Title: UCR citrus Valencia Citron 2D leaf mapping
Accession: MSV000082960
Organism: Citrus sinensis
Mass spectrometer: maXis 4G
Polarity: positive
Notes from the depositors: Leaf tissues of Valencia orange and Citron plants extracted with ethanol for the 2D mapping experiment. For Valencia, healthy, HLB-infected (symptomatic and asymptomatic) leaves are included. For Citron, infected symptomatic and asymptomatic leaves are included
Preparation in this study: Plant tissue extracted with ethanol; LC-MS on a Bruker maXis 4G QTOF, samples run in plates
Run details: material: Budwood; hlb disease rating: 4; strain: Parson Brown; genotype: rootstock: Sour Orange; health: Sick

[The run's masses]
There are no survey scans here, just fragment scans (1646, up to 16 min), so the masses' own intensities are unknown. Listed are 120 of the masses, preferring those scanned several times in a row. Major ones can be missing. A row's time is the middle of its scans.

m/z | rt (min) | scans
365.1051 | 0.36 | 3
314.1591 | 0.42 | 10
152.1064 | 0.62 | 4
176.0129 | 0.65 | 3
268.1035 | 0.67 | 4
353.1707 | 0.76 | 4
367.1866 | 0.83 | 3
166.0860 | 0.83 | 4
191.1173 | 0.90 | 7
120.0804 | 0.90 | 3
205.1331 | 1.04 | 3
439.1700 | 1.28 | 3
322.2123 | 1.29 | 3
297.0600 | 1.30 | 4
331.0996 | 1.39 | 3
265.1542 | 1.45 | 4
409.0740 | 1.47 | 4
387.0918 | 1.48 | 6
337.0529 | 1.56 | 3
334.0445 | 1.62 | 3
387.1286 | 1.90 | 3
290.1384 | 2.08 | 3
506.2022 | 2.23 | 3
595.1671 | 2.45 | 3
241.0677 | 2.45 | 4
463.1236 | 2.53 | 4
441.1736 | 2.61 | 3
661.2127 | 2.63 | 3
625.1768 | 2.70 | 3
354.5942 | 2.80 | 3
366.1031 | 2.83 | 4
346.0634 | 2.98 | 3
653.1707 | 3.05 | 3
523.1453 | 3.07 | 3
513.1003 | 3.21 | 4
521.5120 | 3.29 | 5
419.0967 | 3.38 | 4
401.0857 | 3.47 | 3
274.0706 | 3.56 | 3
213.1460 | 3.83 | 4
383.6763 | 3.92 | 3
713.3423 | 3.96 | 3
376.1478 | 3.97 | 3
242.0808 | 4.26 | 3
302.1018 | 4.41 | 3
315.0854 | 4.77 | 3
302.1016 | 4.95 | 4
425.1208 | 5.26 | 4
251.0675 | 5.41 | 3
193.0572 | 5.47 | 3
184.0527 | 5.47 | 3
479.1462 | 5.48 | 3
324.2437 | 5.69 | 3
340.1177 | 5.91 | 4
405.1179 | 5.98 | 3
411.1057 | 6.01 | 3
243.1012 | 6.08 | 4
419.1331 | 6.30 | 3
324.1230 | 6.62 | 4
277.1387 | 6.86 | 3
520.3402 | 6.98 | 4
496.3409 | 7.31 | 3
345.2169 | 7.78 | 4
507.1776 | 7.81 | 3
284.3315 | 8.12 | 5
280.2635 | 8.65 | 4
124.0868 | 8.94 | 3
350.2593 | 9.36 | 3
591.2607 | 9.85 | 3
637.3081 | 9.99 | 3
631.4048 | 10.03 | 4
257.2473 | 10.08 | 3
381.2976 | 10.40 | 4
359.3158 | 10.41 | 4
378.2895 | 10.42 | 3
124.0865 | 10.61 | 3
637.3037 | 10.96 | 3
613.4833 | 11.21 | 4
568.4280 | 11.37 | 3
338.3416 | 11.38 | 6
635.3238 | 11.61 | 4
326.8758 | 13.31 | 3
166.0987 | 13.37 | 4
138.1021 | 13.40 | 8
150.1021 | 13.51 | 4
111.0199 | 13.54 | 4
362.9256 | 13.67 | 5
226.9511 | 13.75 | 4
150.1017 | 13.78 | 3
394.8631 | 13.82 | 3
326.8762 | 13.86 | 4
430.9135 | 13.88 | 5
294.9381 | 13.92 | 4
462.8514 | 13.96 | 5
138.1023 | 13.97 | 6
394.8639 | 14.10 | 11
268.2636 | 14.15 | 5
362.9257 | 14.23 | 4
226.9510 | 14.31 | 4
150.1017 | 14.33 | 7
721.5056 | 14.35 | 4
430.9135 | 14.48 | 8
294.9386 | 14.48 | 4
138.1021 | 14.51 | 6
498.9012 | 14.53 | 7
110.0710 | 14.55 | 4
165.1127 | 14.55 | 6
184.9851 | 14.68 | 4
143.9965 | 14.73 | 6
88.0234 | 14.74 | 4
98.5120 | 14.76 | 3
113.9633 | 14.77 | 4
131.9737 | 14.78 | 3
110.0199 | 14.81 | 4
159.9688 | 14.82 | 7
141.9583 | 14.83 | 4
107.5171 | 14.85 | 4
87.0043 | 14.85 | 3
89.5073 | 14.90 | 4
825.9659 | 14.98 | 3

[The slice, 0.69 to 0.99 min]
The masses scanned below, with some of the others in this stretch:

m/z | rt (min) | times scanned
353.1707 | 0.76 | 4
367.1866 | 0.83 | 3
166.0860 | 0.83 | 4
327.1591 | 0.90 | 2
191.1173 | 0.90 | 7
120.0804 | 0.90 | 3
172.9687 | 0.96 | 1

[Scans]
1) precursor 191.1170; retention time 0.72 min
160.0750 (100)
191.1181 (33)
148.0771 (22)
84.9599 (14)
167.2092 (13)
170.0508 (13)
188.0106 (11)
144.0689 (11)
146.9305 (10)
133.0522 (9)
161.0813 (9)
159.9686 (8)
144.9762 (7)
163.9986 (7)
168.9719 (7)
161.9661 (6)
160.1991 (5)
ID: Likely formula C11H14N2O ([M+H]+, ion C11H15N2O+). Class: Indoles and derivatives.
Ranked candidates for C11H14N2O [M+H]+:
- 38% N-Methylserotonin, CNCCc1c[nH]c2ccc(O)cc12
- 14% Norpsilocin, CNCCc1c[nH]c2cccc(O)c12
- 4% alline, CN1CCC2(O)c3ccccc3NC12
- 44% other
Peak assignments:
- m/z 191.1181 C11H15N2O+ precursor
- m/z 160.0750 C10H10NO+ loss of CH5N

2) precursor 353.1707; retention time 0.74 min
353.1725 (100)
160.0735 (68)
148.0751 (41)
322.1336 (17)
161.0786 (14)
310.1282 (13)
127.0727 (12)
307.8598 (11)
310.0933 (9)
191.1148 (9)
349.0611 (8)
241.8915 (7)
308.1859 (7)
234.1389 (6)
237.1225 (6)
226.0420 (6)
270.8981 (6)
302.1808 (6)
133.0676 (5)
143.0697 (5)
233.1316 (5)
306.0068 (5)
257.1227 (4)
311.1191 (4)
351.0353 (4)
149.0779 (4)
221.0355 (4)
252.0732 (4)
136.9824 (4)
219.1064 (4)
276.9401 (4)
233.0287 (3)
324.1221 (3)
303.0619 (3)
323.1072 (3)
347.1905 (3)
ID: [M+H]+ of C17H24N2O6; a weak lead is CNCCc1c[nH]c2ccc(OC3OC(CO)C(O)C(O)C3O)cc12 or something close to it. A better scan would help confirm this.
Peak assignments:
- m/z 353.1725 C17H25N2O6+ precursor
- m/z 310.1282 C15H20NO6+ loss of C2H5N
- m/z 237.1225 C12H17N2O3+ loss of C5H8O3
- m/z 148.0751 C9H10NO+
- m/z 143.0697 C7H11O3+

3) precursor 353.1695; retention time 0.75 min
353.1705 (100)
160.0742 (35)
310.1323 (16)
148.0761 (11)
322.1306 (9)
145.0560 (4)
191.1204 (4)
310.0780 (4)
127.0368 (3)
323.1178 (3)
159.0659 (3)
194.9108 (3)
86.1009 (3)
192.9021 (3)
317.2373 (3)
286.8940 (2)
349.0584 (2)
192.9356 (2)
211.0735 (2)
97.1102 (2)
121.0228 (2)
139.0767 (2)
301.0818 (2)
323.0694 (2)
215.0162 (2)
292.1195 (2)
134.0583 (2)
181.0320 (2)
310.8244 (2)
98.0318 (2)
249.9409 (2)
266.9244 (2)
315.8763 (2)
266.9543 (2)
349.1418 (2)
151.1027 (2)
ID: [M+H]+ of C17H24N2O6; a weak lead is CNCCc1c[nH]c2ccc(OC3OC(CO)C(O)C(O)C3O)cc12 or something close to it. A better scan would help confirm this.
Peak assignments:
- m/z 353.1705 C17H25N2O6+ precursor
- m/z 322.1306 C16H20NO6+ loss of CH5N
- m/z 292.1195 C15H18NO5+ loss of C2H7NO
- m/z 211.0735 C14H11O2+
- m/z 160.0742 C10H10NO+ loss of C7H15NO5
- m/z 159.0659 C7H11O4+ loss of C10H14N2O2
- m/z 148.0761 C9H10NO+
- m/z 121.0228 C2H5N2O4+

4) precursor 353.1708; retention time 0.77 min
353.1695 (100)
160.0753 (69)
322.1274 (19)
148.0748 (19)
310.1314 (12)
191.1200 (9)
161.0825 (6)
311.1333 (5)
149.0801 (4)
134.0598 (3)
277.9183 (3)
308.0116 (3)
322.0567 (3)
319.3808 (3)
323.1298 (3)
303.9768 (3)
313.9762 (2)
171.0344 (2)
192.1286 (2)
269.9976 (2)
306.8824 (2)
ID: [M+H]+ of C17H24N2O6; a weak lead is CNCCc1c[nH]c2ccc(OC3OC(CO)C(O)C(O)C3O)cc12 or something close to it.
Peak assignments:
- m/z 353.1695 C17H25N2O6+ precursor
- m/z 322.1274 C16H20NO6+ loss of CH5N
- m/z 160.0753 C10H10NO+ loss of C7H15NO5
- m/z 148.0748 C9H10NO+
- m/z 134.0598 C8H8NO+

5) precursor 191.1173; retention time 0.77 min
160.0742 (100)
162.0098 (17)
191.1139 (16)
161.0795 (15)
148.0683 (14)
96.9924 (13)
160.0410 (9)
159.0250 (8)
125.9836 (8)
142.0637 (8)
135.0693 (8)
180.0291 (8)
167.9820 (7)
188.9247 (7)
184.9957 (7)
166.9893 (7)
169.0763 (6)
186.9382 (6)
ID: Likely formula C11H14N2O ([M+H]+, ion C11H15N2O+). Class: Indoles and derivatives. A better scan would help confirm this.
Ranked candidates for C11H14N2O [M+H]+:
- 35% N-Methylserotonin, CNCCc1c[nH]c2ccc(O)cc12
- 15% Norpsilocin, CNCCc1c[nH]c2cccc(O)c12
- 6% alline, CN1CCC2(O)c3ccccc3NC12
- 44% other
Peak assignments:
- m/z 160.0742 C10H10NO+ loss of CH5N
- m/z 142.0637 C10H8N+

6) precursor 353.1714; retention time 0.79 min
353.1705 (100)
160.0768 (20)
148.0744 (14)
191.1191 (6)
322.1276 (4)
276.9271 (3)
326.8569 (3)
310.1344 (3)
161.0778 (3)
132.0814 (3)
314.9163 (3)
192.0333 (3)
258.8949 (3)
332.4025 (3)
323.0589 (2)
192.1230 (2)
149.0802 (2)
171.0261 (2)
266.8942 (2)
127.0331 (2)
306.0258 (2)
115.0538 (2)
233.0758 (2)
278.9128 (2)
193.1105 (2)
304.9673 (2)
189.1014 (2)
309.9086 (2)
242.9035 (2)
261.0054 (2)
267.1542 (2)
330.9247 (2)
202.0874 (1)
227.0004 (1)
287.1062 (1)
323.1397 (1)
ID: [M+H]+ of C17H24N2O6; a weak lead is CNCCc1c[nH]c2ccc(OC3OC(CO)C(O)C(O)C3O)cc12 or something close to it. A better scan would help confirm this.
Peak assignments:
- m/z 353.1705 C17H25N2O6+ precursor
- m/z 322.1276 C16H20NO6+ loss of CH5N
- m/z 233.0758 C8H13N2O6+ loss of C9H12
- m/z 202.0874 C12H12NO2+ loss of C5H13NO4
- m/z 191.1191 C11H15N2O+ loss of C6H10O5
- m/z 189.1014 C11H13N2O+ loss of C6H12O5
- m/z 160.0768 C10H10NO+ loss of C7H15NO5
- m/z 148.0744 C9H10NO+
- m/z 132.0814 C9H10N+
- m/z 115.0538 C9H7+

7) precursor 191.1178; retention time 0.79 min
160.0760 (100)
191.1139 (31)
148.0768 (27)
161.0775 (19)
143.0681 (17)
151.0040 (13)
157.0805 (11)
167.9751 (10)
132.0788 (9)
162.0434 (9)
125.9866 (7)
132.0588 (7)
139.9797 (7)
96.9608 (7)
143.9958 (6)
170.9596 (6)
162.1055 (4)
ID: Likely formula C11H14N2O ([M+H]+, ion C11H15N2O+). Class: Indoles and derivatives. A better scan would help confirm this.
Ranked candidates for C11H14N2O [M+H]+:
- 22% N-Methylserotonin, CNCCc1c[nH]c2ccc(O)cc12
- 6% Norpsilocin, CNCCc1c[nH]c2cccc(O)c12
- 4% alline, CN1CCC2(O)c3ccccc3NC12
- 68% other
Peak assignments:
- m/z 160.0760 C10H10NO+ loss of CH5N
- m/z 148.0768 C9H10NO+ loss of C2H5N

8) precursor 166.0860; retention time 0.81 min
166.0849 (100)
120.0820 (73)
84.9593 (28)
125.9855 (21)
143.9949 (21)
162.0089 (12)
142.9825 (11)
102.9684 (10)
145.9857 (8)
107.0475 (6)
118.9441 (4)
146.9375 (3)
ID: C9H11NO2, seen as [M+H]+; assigned to Phenylalanine, NC(Cc1ccccc1)C(=O)O.

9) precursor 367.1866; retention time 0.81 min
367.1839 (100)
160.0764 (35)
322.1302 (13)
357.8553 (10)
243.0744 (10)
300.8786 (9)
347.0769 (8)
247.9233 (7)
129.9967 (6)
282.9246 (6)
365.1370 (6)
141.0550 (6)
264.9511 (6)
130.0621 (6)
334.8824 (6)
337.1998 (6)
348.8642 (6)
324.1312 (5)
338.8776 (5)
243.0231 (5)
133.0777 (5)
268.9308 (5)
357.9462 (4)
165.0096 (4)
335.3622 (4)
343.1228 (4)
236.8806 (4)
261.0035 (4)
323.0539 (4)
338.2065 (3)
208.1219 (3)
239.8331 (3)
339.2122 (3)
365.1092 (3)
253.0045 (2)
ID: Ion formula C18H27N2O6+; adduct and structure open. A better scan would help confirm this.

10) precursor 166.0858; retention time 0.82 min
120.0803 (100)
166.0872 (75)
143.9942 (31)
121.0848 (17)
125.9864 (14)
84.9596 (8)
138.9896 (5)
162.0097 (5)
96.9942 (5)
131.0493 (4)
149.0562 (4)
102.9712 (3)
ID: C9H11NO2, seen as [M+H]+; assigned to Phenylalanine, NC(Cc1ccccc1)C(=O)O. Class: Carboxylic acids and derivatives. A better scan would help confirm this.
Ranked candidates for C9H11NO2 [M+H]+:
- 92% Phenylalanine, NC(Cc1ccccc1)C(=O)O
- 8% other
Peak assignments:
- m/z 166.0872 C9H12NO2+ precursor
- m/z 131.0493 C9H7O+ loss of H2O + NH3
- m/z 120.0803 C8H10N+ phenylalanine immonium

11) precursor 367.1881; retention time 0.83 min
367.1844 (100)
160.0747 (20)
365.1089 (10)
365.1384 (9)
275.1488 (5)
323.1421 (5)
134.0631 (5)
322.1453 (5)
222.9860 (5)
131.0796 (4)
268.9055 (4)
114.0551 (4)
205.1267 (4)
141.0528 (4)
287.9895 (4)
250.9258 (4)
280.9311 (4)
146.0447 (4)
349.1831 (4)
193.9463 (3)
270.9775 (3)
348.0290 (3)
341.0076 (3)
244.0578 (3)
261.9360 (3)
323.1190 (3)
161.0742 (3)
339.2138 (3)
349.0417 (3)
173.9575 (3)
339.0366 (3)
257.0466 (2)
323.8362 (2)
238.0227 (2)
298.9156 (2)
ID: Ion formula C18H27N2O6+; adduct and structure open. A better scan would help confirm this.

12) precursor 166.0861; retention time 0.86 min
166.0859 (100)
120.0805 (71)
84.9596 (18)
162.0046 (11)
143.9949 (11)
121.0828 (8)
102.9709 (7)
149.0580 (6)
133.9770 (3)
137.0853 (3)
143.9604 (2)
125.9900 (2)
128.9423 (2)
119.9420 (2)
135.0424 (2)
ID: [M+H]+ of C9H11NO2, probably Phenylalanine, NC(Cc1ccccc1)C(=O)O. A better scan would help confirm this.
Ranked candidates for C9H11NO2 [M+H]+:
- 82% Phenylalanine, NC(Cc1ccccc1)C(=O)O
- 18% other
Peak assignments:
- m/z 166.0859 C9H12NO2+ precursor
- m/z 120.0805 C8H10N+ phenylalanine immonium

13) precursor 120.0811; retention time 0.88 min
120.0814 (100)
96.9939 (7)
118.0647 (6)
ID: Best ion formula, uncertain: C8H10N+.

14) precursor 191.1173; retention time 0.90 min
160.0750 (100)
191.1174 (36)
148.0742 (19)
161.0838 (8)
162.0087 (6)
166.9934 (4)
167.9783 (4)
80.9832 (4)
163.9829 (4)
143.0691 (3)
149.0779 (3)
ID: Likely formula C11H14N2O ([M+H]+, ion C11H15N2O+). Class: Indoles and derivatives. A better scan would help confirm this.
Ranked candidates for C11H14N2O [M+H]+:
- 22% N-Methylserotonin, CNCCc1c[nH]c2ccc(O)cc12
- 6% Norpsilocin, CNCCc1c[nH]c2cccc(O)c12
- 4% alline, CN1CCC2(O)c3ccccc3NC12
- 68% other
Peak assignments:
- m/z 191.1174 C11H15N2O+ precursor
- m/z 160.0750 C10H10NO+ loss of CH5N
- m/z 148.0742 C9H10NO+ loss of C2H5N

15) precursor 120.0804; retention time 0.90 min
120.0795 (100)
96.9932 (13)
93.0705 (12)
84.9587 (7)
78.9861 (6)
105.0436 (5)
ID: Best ion formula, uncertain: C8H10N+. A better scan would help confirm this.

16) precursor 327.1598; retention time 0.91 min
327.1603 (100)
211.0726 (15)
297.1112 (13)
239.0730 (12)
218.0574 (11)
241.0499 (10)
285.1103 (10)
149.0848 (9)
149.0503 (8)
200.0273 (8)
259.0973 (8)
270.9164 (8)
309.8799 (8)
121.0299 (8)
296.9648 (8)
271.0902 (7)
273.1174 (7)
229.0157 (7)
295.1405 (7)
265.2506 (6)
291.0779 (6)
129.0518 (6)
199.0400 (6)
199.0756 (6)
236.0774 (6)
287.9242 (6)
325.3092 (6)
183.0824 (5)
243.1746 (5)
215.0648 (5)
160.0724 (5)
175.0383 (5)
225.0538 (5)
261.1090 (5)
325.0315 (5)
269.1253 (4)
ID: Best ion formula, uncertain: C20H23O4+.

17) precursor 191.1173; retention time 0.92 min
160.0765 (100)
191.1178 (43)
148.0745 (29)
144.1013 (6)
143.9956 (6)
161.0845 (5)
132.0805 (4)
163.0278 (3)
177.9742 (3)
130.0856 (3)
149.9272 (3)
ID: [M+H]+ of C11H14N2O, probably N-Methylserotonin, CNCCc1c[nH]c2ccc(O)cc12. Class: Indoles and derivatives. A better scan would help confirm this.
Ranked candidates for C11H14N2O [M+H]+:
- 73% N-Methylserotonin, CNCCc1c[nH]c2ccc(O)cc12
- 27% other
Peak assignments:
- m/z 191.1178 C11H15N2O+ precursor
- m/z 160.0765 C10H10NO+ loss of CH5N
- m/z 148.0745 C9H10NO+ loss of C2H5N
- m/z 132.0805 C9H10N+ loss of C2H5NO

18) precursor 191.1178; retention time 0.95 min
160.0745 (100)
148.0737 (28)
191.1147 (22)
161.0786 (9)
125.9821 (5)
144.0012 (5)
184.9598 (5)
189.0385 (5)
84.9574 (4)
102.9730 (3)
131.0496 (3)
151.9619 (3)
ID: Likely formula C11H14N2O ([M+H]+, ion C11H15N2O+). Class: Indoles and derivatives. A better scan would help confirm this.
Ranked candidates for C11H14N2O [M+H]+:
- 20% N-Methylserotonin, CNCCc1c[nH]c2ccc(O)cc12
- 6% Norpsilocin, CNCCc1c[nH]c2cccc(O)c12
- 4% alline, CN1CCC2(O)c3ccccc3NC12
- 70% other
Peak assignments:
- m/z 160.0745 C10H10NO+ loss of CH5N

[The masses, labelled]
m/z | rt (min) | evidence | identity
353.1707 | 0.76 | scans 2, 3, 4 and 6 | tentatively CNCCc1c[nH]c2ccc(OC3OC(CO)C(O)C(O)C3O)cc12 or an isomer, C17H24N2O6 [M+H]+
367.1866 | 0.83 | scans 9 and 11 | probably C18H27N2O6+
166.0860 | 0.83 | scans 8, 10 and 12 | likely Phenylalanine, C9H11NO2 [M+H]+
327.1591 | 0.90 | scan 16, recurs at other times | tentatively C20H23O4+ (perhaps background, or a peak's tail)
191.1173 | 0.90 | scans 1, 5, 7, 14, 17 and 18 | likely N-Methylserotonin, C11H14N2O [M+H]+
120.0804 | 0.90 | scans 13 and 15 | tentatively C8H10N+
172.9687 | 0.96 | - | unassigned